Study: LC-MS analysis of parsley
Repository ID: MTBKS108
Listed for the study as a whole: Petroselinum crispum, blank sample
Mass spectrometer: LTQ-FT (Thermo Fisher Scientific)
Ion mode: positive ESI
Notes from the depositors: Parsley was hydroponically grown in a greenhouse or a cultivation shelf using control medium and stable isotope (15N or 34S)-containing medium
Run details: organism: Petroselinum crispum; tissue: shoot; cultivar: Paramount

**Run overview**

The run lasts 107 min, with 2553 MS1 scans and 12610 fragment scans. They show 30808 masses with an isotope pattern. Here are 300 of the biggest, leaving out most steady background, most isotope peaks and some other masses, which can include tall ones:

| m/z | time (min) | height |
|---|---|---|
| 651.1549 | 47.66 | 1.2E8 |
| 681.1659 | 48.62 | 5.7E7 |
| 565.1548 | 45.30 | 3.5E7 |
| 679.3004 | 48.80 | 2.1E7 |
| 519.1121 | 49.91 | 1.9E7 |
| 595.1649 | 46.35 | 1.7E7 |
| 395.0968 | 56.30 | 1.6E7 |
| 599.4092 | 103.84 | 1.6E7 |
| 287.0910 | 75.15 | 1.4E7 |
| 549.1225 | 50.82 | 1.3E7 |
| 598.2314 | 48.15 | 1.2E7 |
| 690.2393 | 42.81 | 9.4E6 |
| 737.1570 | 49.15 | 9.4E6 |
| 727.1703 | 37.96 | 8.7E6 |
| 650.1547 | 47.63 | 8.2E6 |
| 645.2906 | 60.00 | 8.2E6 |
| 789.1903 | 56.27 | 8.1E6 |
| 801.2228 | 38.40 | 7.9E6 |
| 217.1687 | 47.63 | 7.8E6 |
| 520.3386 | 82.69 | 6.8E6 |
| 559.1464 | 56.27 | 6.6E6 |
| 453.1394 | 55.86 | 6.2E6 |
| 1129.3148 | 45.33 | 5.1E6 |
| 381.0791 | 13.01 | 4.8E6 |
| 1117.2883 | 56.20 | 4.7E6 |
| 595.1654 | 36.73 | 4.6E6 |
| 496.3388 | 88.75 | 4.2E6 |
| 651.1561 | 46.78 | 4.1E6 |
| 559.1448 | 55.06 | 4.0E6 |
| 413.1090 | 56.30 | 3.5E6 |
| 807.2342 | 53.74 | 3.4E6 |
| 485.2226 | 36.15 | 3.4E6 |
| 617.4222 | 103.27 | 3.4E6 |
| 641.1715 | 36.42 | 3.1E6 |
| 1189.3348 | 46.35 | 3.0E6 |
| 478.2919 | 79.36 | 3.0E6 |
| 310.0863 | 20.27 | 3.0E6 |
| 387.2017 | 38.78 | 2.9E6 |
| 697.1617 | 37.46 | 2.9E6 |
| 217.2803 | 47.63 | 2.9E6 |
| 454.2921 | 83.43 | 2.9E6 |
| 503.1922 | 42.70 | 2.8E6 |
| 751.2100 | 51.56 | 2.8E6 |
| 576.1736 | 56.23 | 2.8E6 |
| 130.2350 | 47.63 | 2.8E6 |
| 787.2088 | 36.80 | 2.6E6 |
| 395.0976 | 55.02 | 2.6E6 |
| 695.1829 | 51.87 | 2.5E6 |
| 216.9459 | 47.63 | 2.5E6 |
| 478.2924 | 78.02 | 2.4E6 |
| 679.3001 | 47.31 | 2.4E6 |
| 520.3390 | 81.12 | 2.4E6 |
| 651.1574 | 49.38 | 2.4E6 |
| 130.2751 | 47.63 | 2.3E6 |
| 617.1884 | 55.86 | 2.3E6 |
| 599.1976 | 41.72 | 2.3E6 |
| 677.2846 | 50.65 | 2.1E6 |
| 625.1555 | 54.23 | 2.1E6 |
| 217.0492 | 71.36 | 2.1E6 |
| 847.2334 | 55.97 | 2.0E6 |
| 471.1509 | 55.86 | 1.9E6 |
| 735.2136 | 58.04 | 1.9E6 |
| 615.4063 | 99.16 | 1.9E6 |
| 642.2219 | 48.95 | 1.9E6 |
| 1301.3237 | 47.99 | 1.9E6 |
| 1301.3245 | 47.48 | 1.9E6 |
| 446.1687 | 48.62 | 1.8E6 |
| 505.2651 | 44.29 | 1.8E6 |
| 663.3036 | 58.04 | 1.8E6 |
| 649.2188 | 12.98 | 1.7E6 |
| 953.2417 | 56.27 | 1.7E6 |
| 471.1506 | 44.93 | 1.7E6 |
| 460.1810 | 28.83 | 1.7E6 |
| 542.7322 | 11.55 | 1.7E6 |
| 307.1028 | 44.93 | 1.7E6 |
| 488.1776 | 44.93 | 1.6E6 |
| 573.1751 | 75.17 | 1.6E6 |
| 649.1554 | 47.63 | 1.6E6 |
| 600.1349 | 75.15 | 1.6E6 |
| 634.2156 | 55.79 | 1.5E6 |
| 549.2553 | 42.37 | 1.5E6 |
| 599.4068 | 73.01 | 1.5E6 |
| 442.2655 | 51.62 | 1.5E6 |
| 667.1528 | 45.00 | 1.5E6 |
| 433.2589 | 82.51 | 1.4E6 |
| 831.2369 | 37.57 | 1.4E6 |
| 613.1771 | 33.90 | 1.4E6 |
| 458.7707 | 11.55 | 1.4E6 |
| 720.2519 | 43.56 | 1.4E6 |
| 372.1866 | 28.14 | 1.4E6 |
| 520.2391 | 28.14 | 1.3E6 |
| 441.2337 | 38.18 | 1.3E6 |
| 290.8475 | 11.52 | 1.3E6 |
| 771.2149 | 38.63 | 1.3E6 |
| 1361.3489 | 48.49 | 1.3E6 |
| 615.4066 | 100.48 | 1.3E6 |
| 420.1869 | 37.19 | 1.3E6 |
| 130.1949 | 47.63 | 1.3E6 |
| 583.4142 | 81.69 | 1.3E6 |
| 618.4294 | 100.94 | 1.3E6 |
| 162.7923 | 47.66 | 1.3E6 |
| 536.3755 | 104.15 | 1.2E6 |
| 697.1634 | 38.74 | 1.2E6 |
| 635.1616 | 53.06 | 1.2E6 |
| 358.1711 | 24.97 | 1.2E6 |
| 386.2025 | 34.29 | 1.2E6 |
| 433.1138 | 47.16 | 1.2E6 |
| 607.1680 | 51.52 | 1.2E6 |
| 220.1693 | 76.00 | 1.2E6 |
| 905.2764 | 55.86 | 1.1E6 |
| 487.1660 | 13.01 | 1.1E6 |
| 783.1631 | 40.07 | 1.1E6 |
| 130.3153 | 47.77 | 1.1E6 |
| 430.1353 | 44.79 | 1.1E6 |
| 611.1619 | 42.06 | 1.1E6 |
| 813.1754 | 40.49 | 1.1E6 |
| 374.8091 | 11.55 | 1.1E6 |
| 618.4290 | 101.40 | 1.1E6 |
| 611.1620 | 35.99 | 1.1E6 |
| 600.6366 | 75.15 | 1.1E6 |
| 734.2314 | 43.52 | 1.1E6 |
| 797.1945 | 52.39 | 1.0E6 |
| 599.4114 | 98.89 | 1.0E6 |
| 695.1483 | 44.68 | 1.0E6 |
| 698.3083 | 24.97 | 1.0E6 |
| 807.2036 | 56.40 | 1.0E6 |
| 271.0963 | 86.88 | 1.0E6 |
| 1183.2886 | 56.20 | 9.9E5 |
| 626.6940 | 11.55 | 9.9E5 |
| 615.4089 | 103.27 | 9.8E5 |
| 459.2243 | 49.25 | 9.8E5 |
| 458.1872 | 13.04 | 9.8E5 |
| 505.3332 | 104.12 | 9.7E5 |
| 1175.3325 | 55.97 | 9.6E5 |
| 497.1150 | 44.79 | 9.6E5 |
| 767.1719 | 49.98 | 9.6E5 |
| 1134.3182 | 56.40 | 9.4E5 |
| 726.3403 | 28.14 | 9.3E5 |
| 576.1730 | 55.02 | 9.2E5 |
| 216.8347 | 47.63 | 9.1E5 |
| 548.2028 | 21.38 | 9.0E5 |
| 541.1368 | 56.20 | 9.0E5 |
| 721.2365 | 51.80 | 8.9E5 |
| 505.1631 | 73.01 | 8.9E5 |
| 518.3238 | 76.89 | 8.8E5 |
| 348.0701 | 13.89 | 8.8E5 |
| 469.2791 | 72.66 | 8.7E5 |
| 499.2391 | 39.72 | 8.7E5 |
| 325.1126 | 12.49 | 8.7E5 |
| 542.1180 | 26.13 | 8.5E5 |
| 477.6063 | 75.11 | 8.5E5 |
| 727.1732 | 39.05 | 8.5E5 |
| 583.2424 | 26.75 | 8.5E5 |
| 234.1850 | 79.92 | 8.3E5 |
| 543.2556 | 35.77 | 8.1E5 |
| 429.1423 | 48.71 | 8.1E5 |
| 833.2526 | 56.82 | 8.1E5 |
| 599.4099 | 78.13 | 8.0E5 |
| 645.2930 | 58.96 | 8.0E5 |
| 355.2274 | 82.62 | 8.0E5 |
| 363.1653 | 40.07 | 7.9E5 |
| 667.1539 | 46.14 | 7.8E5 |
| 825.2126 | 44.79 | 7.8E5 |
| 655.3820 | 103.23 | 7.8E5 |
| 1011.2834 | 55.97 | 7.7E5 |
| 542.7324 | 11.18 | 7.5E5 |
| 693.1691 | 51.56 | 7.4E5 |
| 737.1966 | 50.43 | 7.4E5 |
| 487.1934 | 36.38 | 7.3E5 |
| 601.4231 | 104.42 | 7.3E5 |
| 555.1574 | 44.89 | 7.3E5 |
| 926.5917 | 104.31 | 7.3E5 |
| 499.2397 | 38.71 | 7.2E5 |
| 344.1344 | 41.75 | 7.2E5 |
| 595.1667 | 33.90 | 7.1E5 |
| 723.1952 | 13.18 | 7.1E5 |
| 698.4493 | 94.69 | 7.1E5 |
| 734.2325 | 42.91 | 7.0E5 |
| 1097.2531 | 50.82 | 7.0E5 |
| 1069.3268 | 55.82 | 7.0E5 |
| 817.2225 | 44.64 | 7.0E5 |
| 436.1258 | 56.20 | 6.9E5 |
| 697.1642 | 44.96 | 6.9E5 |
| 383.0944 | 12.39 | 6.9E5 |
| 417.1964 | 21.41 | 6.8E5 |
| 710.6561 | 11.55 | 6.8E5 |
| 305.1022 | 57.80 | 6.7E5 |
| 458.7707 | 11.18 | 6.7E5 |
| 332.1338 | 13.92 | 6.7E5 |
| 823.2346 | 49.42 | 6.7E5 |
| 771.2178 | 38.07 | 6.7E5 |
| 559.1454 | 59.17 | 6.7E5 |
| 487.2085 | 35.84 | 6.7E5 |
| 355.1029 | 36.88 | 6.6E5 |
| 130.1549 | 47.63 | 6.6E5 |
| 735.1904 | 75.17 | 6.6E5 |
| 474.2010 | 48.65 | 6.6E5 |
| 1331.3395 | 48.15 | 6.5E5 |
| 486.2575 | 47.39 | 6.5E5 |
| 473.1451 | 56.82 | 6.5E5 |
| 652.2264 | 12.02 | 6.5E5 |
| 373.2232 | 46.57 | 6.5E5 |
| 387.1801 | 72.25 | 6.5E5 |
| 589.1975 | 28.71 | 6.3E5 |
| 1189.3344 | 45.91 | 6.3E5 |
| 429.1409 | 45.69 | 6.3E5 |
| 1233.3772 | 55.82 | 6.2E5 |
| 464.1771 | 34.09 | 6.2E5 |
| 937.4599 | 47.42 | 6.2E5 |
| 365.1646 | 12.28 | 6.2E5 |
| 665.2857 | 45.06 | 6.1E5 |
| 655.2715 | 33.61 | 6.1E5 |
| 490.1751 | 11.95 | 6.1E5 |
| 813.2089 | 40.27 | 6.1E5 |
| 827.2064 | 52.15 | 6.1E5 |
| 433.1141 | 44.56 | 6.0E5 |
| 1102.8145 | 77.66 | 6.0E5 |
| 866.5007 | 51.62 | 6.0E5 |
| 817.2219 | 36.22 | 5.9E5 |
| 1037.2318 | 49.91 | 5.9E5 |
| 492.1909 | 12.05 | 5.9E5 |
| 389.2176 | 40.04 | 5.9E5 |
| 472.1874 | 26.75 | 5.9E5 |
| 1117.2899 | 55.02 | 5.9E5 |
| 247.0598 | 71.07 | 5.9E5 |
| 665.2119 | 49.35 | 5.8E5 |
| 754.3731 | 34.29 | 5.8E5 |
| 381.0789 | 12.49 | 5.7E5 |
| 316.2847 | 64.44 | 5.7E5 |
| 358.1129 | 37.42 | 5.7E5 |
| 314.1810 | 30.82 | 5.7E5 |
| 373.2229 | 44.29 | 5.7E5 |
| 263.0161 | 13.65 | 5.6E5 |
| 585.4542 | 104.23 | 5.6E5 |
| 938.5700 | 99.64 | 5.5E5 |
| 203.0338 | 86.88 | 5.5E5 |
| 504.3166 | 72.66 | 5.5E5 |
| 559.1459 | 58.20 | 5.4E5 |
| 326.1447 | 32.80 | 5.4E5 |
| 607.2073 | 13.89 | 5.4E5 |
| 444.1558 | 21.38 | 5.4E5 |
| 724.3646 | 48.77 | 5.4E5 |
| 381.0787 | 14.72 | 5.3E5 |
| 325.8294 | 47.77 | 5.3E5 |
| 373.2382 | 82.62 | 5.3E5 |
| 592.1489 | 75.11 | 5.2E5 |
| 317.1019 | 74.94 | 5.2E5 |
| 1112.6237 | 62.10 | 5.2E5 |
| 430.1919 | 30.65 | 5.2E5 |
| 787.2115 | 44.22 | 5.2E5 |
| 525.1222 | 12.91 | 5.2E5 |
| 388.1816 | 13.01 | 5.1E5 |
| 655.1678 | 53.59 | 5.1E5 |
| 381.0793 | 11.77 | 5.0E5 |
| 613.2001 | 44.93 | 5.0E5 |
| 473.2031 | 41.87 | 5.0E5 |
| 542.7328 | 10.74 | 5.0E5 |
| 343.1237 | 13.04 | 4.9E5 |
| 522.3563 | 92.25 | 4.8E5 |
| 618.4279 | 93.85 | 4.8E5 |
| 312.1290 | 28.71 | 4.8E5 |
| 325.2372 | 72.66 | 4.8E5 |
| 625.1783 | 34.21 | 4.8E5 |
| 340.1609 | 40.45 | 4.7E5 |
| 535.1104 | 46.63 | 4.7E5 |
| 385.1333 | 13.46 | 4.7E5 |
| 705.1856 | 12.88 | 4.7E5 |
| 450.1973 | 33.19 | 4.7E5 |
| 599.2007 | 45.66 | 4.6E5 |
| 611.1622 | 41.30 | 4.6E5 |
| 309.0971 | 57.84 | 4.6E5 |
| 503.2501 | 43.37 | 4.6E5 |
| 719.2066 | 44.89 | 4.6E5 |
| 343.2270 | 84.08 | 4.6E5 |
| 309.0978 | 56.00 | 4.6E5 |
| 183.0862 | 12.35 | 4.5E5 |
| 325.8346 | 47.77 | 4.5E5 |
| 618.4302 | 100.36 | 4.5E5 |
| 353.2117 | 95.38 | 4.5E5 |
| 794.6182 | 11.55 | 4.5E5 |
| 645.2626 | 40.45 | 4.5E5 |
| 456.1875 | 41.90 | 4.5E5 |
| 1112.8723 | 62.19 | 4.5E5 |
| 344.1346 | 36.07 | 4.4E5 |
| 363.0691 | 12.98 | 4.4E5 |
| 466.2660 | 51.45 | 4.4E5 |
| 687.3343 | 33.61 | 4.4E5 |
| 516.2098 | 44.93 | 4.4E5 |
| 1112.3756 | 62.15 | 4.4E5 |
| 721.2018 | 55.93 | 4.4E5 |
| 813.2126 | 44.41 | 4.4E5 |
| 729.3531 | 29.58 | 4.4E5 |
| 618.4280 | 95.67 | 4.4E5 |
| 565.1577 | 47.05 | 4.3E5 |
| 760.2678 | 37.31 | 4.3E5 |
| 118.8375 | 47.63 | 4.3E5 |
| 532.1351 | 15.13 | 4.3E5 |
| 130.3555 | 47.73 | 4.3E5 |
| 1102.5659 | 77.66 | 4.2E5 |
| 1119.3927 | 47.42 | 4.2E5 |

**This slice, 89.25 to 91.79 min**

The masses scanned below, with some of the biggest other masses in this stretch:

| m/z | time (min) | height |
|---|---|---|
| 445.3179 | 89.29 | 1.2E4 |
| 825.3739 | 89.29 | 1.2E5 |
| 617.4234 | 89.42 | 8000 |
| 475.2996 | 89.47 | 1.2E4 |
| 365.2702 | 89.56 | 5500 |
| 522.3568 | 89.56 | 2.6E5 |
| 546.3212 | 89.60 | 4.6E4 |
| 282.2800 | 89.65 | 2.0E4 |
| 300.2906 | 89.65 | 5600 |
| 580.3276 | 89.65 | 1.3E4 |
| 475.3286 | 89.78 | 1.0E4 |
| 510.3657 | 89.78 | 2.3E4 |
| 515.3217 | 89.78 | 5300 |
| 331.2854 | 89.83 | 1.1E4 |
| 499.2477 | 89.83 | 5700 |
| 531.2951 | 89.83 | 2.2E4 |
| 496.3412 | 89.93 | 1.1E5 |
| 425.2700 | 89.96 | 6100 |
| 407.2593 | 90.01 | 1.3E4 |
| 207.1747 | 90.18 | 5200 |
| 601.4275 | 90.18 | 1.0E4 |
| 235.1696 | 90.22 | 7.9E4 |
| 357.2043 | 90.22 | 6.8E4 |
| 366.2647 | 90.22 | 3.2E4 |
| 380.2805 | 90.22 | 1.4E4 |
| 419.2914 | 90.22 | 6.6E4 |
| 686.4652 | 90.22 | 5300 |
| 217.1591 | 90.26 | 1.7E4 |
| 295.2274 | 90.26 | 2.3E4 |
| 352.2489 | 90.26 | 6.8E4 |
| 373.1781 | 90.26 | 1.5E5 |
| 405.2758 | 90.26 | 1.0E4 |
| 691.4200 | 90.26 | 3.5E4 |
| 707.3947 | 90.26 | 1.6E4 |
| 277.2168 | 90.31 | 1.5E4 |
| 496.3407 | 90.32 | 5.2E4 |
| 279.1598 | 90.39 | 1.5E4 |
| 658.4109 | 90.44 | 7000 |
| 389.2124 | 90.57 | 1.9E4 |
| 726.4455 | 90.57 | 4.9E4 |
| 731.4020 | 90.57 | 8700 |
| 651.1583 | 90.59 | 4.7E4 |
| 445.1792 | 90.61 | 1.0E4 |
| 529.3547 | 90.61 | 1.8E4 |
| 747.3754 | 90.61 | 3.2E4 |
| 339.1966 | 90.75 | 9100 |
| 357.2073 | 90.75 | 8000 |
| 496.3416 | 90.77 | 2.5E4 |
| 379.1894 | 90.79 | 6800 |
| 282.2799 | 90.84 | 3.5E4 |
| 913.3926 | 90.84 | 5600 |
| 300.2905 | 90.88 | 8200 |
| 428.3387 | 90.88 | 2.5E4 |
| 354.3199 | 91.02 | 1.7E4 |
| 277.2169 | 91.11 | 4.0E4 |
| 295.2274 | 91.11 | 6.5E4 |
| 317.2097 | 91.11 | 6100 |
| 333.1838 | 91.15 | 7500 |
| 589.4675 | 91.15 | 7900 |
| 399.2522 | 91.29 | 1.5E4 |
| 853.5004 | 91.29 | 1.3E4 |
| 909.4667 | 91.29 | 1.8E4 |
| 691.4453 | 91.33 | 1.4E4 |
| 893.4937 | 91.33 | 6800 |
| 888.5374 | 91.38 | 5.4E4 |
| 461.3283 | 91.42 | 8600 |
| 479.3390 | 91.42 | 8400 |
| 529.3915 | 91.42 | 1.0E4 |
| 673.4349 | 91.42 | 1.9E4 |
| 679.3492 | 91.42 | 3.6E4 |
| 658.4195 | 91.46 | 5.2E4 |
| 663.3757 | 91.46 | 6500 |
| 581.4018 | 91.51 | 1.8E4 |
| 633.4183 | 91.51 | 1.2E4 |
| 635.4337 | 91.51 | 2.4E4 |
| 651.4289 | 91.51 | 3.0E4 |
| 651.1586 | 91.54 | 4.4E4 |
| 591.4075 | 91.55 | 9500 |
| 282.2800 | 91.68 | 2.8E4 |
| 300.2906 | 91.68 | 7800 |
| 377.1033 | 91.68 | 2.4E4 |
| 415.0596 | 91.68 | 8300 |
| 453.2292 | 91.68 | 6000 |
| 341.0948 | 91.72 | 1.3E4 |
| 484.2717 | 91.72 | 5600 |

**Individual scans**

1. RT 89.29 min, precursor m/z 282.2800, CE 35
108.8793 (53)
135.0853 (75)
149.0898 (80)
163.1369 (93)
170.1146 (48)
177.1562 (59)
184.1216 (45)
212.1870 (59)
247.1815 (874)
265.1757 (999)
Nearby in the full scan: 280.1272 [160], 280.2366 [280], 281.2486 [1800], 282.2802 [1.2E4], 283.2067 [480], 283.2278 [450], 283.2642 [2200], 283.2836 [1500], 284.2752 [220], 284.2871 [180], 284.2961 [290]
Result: Best ion formula, uncertain: C18H36NO+. This scan alone may not settle the call. Much of the strong signal is not assigned to this ion.

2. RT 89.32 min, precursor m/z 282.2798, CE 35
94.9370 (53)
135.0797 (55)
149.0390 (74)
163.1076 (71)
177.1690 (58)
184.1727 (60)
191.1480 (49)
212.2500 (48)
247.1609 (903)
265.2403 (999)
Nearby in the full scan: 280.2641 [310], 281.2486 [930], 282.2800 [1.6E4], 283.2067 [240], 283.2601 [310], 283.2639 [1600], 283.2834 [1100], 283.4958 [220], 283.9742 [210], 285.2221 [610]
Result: Best ion formula, uncertain: C18H36NO+. This scan alone may not settle the call.

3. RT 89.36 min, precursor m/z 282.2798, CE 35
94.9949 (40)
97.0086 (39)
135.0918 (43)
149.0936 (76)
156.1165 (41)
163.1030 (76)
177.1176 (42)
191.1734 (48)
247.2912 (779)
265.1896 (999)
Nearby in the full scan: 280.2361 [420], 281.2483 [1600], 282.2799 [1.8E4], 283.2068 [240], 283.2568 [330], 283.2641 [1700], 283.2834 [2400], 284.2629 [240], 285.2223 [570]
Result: Best ion formula, uncertain: C18H36NO+. This scan alone may not settle the call. Much of the strong signal is not assigned to this ion.

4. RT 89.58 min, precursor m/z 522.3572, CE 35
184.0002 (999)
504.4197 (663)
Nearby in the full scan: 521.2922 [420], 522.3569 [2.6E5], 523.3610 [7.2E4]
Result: Composition C26H53NO7P+; not identified further. This scan alone may not settle the call.

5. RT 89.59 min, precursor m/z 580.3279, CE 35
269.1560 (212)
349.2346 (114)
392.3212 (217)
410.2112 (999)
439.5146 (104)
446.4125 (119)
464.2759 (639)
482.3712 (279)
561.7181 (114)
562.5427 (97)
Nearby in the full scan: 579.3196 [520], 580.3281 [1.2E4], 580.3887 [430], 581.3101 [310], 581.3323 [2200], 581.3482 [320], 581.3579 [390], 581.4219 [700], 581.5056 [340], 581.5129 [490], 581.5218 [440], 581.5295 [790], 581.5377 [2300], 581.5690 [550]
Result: Formula candidates: C29H51NNaO7S+ 0.09. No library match.

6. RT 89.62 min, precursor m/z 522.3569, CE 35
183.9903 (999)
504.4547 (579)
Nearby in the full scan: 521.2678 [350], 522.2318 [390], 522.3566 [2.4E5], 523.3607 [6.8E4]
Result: Composition C26H53NO7P+; not identified further. This scan alone may not settle the call.

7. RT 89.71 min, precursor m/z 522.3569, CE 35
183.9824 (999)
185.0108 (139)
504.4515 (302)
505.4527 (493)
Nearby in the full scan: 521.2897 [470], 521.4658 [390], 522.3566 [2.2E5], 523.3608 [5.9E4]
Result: Composition C26H53NO7P+; not identified further. This scan alone may not settle the call. Much of the strong signal is not assigned to this ion.

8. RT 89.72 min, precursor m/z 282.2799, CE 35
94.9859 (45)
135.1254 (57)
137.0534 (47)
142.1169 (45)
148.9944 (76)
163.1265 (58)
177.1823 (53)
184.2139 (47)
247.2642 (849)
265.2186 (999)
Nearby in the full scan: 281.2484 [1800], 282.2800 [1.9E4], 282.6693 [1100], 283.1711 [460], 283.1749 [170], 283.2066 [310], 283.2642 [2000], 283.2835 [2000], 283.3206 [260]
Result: Best ion formula, uncertain: C18H36NO+. This scan alone may not settle the call. Much of the strong signal is not assigned to this ion.

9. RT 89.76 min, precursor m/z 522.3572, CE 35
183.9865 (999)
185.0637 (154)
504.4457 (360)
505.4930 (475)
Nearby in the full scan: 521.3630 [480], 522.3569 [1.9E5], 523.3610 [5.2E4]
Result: Composition C26H53NO7P+; not identified further. This scan alone may not settle the call.

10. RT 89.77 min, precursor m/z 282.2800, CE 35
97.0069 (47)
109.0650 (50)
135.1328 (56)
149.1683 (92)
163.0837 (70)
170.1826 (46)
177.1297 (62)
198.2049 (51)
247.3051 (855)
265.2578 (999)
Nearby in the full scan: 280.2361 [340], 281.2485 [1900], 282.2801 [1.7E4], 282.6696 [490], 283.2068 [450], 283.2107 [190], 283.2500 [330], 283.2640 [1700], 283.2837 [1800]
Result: Best ion formula, uncertain: C18H36NO+. This scan alone may not settle the call. Much of the strong signal is not assigned to this ion.

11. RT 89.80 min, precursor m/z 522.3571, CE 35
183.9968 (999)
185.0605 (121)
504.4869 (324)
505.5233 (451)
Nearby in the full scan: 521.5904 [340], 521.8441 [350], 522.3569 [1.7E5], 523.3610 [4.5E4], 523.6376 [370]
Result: Composition C26H53NO7P+; not identified further. This scan alone may not settle the call. Much of the strong signal is not assigned to this ion.

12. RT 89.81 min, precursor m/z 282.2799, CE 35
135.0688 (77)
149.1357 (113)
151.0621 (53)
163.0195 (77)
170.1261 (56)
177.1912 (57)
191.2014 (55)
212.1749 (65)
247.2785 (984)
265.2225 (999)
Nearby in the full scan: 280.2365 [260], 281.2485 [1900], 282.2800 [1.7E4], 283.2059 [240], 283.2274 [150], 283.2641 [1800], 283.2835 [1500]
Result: Best ion formula, uncertain: C18H36NO+. This scan alone may not settle the call. Much of the strong signal is not assigned to this ion.

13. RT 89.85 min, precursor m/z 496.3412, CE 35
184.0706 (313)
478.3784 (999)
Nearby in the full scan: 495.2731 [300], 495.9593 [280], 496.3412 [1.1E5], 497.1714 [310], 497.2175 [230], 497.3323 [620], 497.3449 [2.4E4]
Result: Best ion formula, uncertain: C24H51NO7P+. This scan alone may not settle the call. Much of the strong signal is not assigned to this ion.

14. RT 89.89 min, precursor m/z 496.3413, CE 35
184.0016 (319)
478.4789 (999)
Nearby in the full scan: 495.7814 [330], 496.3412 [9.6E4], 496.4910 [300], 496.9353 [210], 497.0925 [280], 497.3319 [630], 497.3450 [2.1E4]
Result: Best ion formula, uncertain: C24H51NO7P+. This scan alone may not settle the call. Much of the strong signal is not assigned to this ion.

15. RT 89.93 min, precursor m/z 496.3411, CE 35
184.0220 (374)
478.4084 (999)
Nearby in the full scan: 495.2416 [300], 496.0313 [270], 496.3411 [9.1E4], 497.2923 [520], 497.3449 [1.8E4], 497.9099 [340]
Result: Best ion formula, uncertain: C24H51NO7P+. This scan alone may not settle the call. Much of the strong signal is not assigned to this ion.

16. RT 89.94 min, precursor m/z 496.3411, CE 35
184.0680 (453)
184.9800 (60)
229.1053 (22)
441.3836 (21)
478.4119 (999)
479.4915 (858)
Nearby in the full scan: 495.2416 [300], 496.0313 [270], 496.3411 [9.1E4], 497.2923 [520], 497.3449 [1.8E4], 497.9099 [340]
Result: Best ion formula, uncertain: C24H51NO7P+. This scan alone may not settle the call. Much of the strong signal is not assigned to this ion.

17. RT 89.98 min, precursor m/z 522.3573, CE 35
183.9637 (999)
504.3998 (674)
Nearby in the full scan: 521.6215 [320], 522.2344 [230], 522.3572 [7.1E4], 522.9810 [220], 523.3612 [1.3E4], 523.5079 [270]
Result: Best ion formula, uncertain: C26H53NO7P+. Class: Glycerophospholipids. This scan alone may not settle the call.

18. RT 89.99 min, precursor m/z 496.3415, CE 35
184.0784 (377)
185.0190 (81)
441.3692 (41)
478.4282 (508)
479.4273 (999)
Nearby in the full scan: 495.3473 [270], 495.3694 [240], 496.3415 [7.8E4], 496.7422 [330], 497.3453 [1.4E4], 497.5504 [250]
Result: Best ion formula, uncertain: C24H51NO7P+. This scan alone may not settle the call. Much of the strong signal is not assigned to this ion.

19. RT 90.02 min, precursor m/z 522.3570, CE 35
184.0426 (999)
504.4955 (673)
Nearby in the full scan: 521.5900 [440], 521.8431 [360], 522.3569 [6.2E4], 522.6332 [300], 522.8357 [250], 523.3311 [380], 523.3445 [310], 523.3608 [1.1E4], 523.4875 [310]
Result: Best ion formula, uncertain: C26H53NO7P+. This scan alone may not settle the call.

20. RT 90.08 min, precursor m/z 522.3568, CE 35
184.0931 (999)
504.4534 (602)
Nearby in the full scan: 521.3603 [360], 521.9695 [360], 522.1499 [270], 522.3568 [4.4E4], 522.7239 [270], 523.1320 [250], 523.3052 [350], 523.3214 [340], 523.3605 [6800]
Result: Best ion formula, uncertain: C26H53NO7P+. This scan alone may not settle the call.

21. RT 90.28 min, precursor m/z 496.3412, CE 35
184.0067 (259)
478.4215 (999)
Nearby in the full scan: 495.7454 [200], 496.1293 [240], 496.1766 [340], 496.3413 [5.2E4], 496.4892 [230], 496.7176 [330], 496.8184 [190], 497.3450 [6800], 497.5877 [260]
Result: Best ion formula, uncertain: C24H51NO7P+. This scan alone may not settle the call. Much of the strong signal is not assigned to this ion.

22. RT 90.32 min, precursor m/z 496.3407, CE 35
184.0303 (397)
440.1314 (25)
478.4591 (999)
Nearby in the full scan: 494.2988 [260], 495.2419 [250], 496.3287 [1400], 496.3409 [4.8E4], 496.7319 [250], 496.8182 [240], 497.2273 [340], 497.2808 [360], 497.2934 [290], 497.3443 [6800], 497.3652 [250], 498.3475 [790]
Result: Best ion formula, uncertain: C24H51NO7P+. This scan alone may not settle the call. Much of the strong signal is not assigned to this ion.

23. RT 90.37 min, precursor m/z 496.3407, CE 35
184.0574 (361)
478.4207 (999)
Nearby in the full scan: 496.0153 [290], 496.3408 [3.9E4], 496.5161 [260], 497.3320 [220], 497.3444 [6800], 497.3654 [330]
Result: Best ion formula, uncertain: C24H51NO7P+. This scan alone may not settle the call. Much of the strong signal is not assigned to this ion.

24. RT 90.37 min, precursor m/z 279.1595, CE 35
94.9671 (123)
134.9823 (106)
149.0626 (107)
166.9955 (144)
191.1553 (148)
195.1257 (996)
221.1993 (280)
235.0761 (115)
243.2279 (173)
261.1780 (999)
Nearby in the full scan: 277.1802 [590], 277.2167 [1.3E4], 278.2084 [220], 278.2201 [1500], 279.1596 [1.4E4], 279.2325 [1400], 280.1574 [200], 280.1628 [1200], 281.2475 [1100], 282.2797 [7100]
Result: No formula scored well. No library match.

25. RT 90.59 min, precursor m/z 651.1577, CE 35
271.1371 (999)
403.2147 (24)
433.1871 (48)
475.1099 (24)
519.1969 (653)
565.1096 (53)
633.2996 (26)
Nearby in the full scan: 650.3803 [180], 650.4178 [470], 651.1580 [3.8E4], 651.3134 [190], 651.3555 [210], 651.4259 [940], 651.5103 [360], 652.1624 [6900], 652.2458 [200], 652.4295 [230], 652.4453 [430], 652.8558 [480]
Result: Formula candidates: C24H38NaO15P2+ 0.52. Top candidate: [M+Na]+ of C24H38O15P2. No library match.

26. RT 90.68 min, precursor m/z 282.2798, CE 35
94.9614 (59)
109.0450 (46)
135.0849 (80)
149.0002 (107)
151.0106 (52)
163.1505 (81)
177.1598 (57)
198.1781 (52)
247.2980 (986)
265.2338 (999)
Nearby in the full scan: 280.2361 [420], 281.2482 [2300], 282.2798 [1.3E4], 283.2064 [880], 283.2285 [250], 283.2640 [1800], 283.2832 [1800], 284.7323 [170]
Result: Best ion formula, uncertain: C18H36NO+. This scan alone may not settle the call. Much of the strong signal is not assigned to this ion.

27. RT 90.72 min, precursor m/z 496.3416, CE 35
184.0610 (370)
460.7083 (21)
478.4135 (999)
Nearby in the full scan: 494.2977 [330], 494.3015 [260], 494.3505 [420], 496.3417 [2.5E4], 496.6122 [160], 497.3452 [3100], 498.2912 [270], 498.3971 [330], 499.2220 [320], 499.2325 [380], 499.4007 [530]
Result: Best ion formula, uncertain: C24H51NO7P+. This scan alone may not settle the call. Much of the strong signal is not assigned to this ion.

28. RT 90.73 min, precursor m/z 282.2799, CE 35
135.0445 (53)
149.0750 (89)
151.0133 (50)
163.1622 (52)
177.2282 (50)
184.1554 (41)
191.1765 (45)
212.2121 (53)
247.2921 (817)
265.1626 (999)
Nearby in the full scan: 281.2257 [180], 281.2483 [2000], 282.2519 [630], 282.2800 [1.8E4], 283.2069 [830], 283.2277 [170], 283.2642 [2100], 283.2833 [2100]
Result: Best ion formula, uncertain: C18H36NO+. This scan alone may not settle the call. Much of the strong signal is not assigned to this ion.

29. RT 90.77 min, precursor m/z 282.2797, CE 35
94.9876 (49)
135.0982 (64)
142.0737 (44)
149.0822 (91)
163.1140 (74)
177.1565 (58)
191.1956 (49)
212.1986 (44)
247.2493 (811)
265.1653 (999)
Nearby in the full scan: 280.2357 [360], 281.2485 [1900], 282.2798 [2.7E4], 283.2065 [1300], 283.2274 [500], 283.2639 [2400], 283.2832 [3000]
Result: Best ion formula, uncertain: C18H36NO+. This scan alone may not settle the call. Much of the strong signal is not assigned to this ion.

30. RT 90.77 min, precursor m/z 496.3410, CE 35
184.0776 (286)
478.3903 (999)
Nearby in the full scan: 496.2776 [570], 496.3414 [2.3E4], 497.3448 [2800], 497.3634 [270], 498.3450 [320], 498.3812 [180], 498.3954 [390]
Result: Best ion formula, uncertain: C24H51NO7P+. This scan alone may not settle the call. Much of the strong signal is not assigned to this ion.

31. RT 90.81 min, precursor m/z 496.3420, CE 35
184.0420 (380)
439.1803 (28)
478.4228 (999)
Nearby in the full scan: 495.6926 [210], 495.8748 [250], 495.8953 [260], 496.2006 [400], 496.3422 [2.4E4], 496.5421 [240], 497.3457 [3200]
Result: Best ion formula, uncertain: C24H51NO7P+. This scan alone may not settle the call. Much of the strong signal is not assigned to this ion.

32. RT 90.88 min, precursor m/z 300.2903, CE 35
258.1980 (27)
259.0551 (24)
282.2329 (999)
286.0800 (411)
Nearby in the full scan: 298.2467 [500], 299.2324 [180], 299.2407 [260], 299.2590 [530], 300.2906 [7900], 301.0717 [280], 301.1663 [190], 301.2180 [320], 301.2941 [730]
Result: Best ion formula, uncertain: C18H38NO2+. Much of the strong signal is not assigned to this ion.

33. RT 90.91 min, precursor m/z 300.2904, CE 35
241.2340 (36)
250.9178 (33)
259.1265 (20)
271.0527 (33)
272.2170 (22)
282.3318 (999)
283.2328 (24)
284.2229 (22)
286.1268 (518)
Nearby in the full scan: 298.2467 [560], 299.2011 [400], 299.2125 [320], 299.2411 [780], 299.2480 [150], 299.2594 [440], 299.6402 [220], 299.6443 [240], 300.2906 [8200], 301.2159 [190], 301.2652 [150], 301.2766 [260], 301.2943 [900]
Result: Best ion formula, uncertain: C18H38NO2+. This scan alone may not settle the call. Much of the strong signal is not assigned to this ion.

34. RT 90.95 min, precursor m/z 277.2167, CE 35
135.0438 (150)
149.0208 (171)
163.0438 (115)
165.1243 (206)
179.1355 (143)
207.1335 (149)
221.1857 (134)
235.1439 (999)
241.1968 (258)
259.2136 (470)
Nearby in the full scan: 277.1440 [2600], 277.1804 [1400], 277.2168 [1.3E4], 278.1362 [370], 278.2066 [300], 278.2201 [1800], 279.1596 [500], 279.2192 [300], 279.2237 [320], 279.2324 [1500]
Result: Mass differences fit 2 H2O to 241.1968. No formula scored well. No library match.

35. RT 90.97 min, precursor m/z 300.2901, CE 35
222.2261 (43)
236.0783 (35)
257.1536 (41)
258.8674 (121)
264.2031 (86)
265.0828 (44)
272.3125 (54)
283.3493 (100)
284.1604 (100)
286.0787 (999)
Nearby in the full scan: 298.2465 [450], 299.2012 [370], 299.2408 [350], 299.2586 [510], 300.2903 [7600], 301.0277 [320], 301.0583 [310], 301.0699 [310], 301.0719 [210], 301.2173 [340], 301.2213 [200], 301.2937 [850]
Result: Best ion formula, uncertain: C18H38NO2+. Much of the strong signal is not assigned to this ion.

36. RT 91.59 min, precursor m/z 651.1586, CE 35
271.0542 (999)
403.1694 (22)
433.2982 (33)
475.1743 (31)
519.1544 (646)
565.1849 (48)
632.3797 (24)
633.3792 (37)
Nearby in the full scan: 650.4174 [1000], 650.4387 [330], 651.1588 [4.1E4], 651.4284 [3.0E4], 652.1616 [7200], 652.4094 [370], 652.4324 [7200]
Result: Formula candidates: C32H33ClNaO11+ 0.10. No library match.

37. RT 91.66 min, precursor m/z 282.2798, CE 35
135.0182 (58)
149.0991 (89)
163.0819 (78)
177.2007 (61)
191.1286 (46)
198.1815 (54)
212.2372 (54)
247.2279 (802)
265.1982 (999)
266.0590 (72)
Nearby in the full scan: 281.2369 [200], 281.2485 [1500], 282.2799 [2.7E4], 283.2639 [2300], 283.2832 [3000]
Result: Best ion formula, uncertain: C18H36NO+. This scan alone may not settle the call. Much of the strong signal is not assigned to this ion.

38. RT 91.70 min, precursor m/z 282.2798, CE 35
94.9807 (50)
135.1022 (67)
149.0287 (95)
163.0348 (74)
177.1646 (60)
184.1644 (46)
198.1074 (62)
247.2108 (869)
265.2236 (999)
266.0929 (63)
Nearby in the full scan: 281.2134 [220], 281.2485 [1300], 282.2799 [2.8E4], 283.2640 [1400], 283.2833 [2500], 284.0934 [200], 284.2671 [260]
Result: Best ion formula, uncertain: C18H36NO+. This scan alone may not settle the call. Much of the strong signal is not assigned to this ion.

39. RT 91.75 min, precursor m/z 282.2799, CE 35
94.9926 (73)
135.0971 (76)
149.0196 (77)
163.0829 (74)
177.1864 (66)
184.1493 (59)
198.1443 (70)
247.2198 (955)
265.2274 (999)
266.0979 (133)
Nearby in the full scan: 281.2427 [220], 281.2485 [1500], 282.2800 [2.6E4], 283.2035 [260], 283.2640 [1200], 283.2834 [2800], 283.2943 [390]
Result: Best ion formula, uncertain: C18H36NO+. This scan alone may not settle the call. Much of the strong signal is not assigned to this ion.

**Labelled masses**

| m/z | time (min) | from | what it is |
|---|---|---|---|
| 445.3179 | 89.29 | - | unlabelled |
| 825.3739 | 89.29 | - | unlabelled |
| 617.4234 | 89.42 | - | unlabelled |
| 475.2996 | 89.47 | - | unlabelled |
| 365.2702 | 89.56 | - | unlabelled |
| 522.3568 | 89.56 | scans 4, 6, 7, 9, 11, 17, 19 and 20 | probably C26H53NO7P+ |
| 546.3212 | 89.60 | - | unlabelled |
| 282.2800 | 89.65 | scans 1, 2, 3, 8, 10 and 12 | tentatively C18H36NO+ (the spectrum may be mixed) |
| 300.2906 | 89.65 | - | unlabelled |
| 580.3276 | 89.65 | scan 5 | unlabelled |
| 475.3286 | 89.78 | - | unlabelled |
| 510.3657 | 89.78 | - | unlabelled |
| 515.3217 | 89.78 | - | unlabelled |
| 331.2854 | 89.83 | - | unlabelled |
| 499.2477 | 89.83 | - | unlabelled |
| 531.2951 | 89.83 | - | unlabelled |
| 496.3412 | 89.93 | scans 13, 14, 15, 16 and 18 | tentatively C24H51NO7P+ (the spectrum may be mixed) |
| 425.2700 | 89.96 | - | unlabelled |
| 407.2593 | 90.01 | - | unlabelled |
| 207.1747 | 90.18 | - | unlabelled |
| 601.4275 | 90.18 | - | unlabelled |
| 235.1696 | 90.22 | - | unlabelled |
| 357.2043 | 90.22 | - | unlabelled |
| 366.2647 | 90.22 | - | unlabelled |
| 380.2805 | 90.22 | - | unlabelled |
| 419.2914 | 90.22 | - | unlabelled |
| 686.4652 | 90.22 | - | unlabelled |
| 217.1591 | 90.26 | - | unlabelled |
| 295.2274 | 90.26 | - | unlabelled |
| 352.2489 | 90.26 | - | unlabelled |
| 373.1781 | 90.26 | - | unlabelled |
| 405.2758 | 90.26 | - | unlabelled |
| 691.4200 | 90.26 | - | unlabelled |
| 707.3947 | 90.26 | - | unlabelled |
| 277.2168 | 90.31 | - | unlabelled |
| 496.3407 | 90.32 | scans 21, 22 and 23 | tentatively C24H51NO7P+ (the spectrum may be mixed) |
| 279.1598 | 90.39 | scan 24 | unlabelled |
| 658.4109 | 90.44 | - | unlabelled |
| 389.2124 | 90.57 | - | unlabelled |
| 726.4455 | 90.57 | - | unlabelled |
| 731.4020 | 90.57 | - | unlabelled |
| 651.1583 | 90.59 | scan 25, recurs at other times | unlabelled (perhaps background, or a peak's tail) |
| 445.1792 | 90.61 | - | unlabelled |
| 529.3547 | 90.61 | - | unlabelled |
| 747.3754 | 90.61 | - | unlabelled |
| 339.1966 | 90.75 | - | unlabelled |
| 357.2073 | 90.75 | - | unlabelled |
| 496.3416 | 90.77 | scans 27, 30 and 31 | tentatively C24H51NO7P+ (the spectrum may be mixed) |
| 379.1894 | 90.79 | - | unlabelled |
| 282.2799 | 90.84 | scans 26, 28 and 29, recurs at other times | tentatively C18H36NO+ (the spectrum may be mixed) (perhaps background, or a peak's tail) |
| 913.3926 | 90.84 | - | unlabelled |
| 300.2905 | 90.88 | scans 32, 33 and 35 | tentatively C18H38NO2+ (the spectrum may be mixed) |
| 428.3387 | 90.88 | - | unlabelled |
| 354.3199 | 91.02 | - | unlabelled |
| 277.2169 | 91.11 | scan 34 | unlabelled |
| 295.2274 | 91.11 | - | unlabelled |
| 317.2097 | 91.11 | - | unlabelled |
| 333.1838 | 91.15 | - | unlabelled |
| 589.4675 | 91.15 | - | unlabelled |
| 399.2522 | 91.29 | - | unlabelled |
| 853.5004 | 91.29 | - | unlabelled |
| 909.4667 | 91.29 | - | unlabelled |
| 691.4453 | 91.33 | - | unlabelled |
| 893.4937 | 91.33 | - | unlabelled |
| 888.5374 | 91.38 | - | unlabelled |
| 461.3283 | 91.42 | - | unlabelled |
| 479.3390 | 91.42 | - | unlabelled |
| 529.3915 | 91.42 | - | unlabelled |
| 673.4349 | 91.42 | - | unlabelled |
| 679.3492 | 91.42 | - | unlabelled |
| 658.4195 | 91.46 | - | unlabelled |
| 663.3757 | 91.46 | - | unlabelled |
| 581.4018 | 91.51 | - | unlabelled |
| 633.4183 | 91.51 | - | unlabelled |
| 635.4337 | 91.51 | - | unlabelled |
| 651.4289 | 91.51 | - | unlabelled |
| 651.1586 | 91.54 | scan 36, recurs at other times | unlabelled (perhaps background, or a peak's tail) |
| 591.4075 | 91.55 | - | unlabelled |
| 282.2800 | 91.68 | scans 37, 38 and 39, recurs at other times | tentatively C18H36NO+ (the spectrum may be mixed) (perhaps background, or a peak's tail) |
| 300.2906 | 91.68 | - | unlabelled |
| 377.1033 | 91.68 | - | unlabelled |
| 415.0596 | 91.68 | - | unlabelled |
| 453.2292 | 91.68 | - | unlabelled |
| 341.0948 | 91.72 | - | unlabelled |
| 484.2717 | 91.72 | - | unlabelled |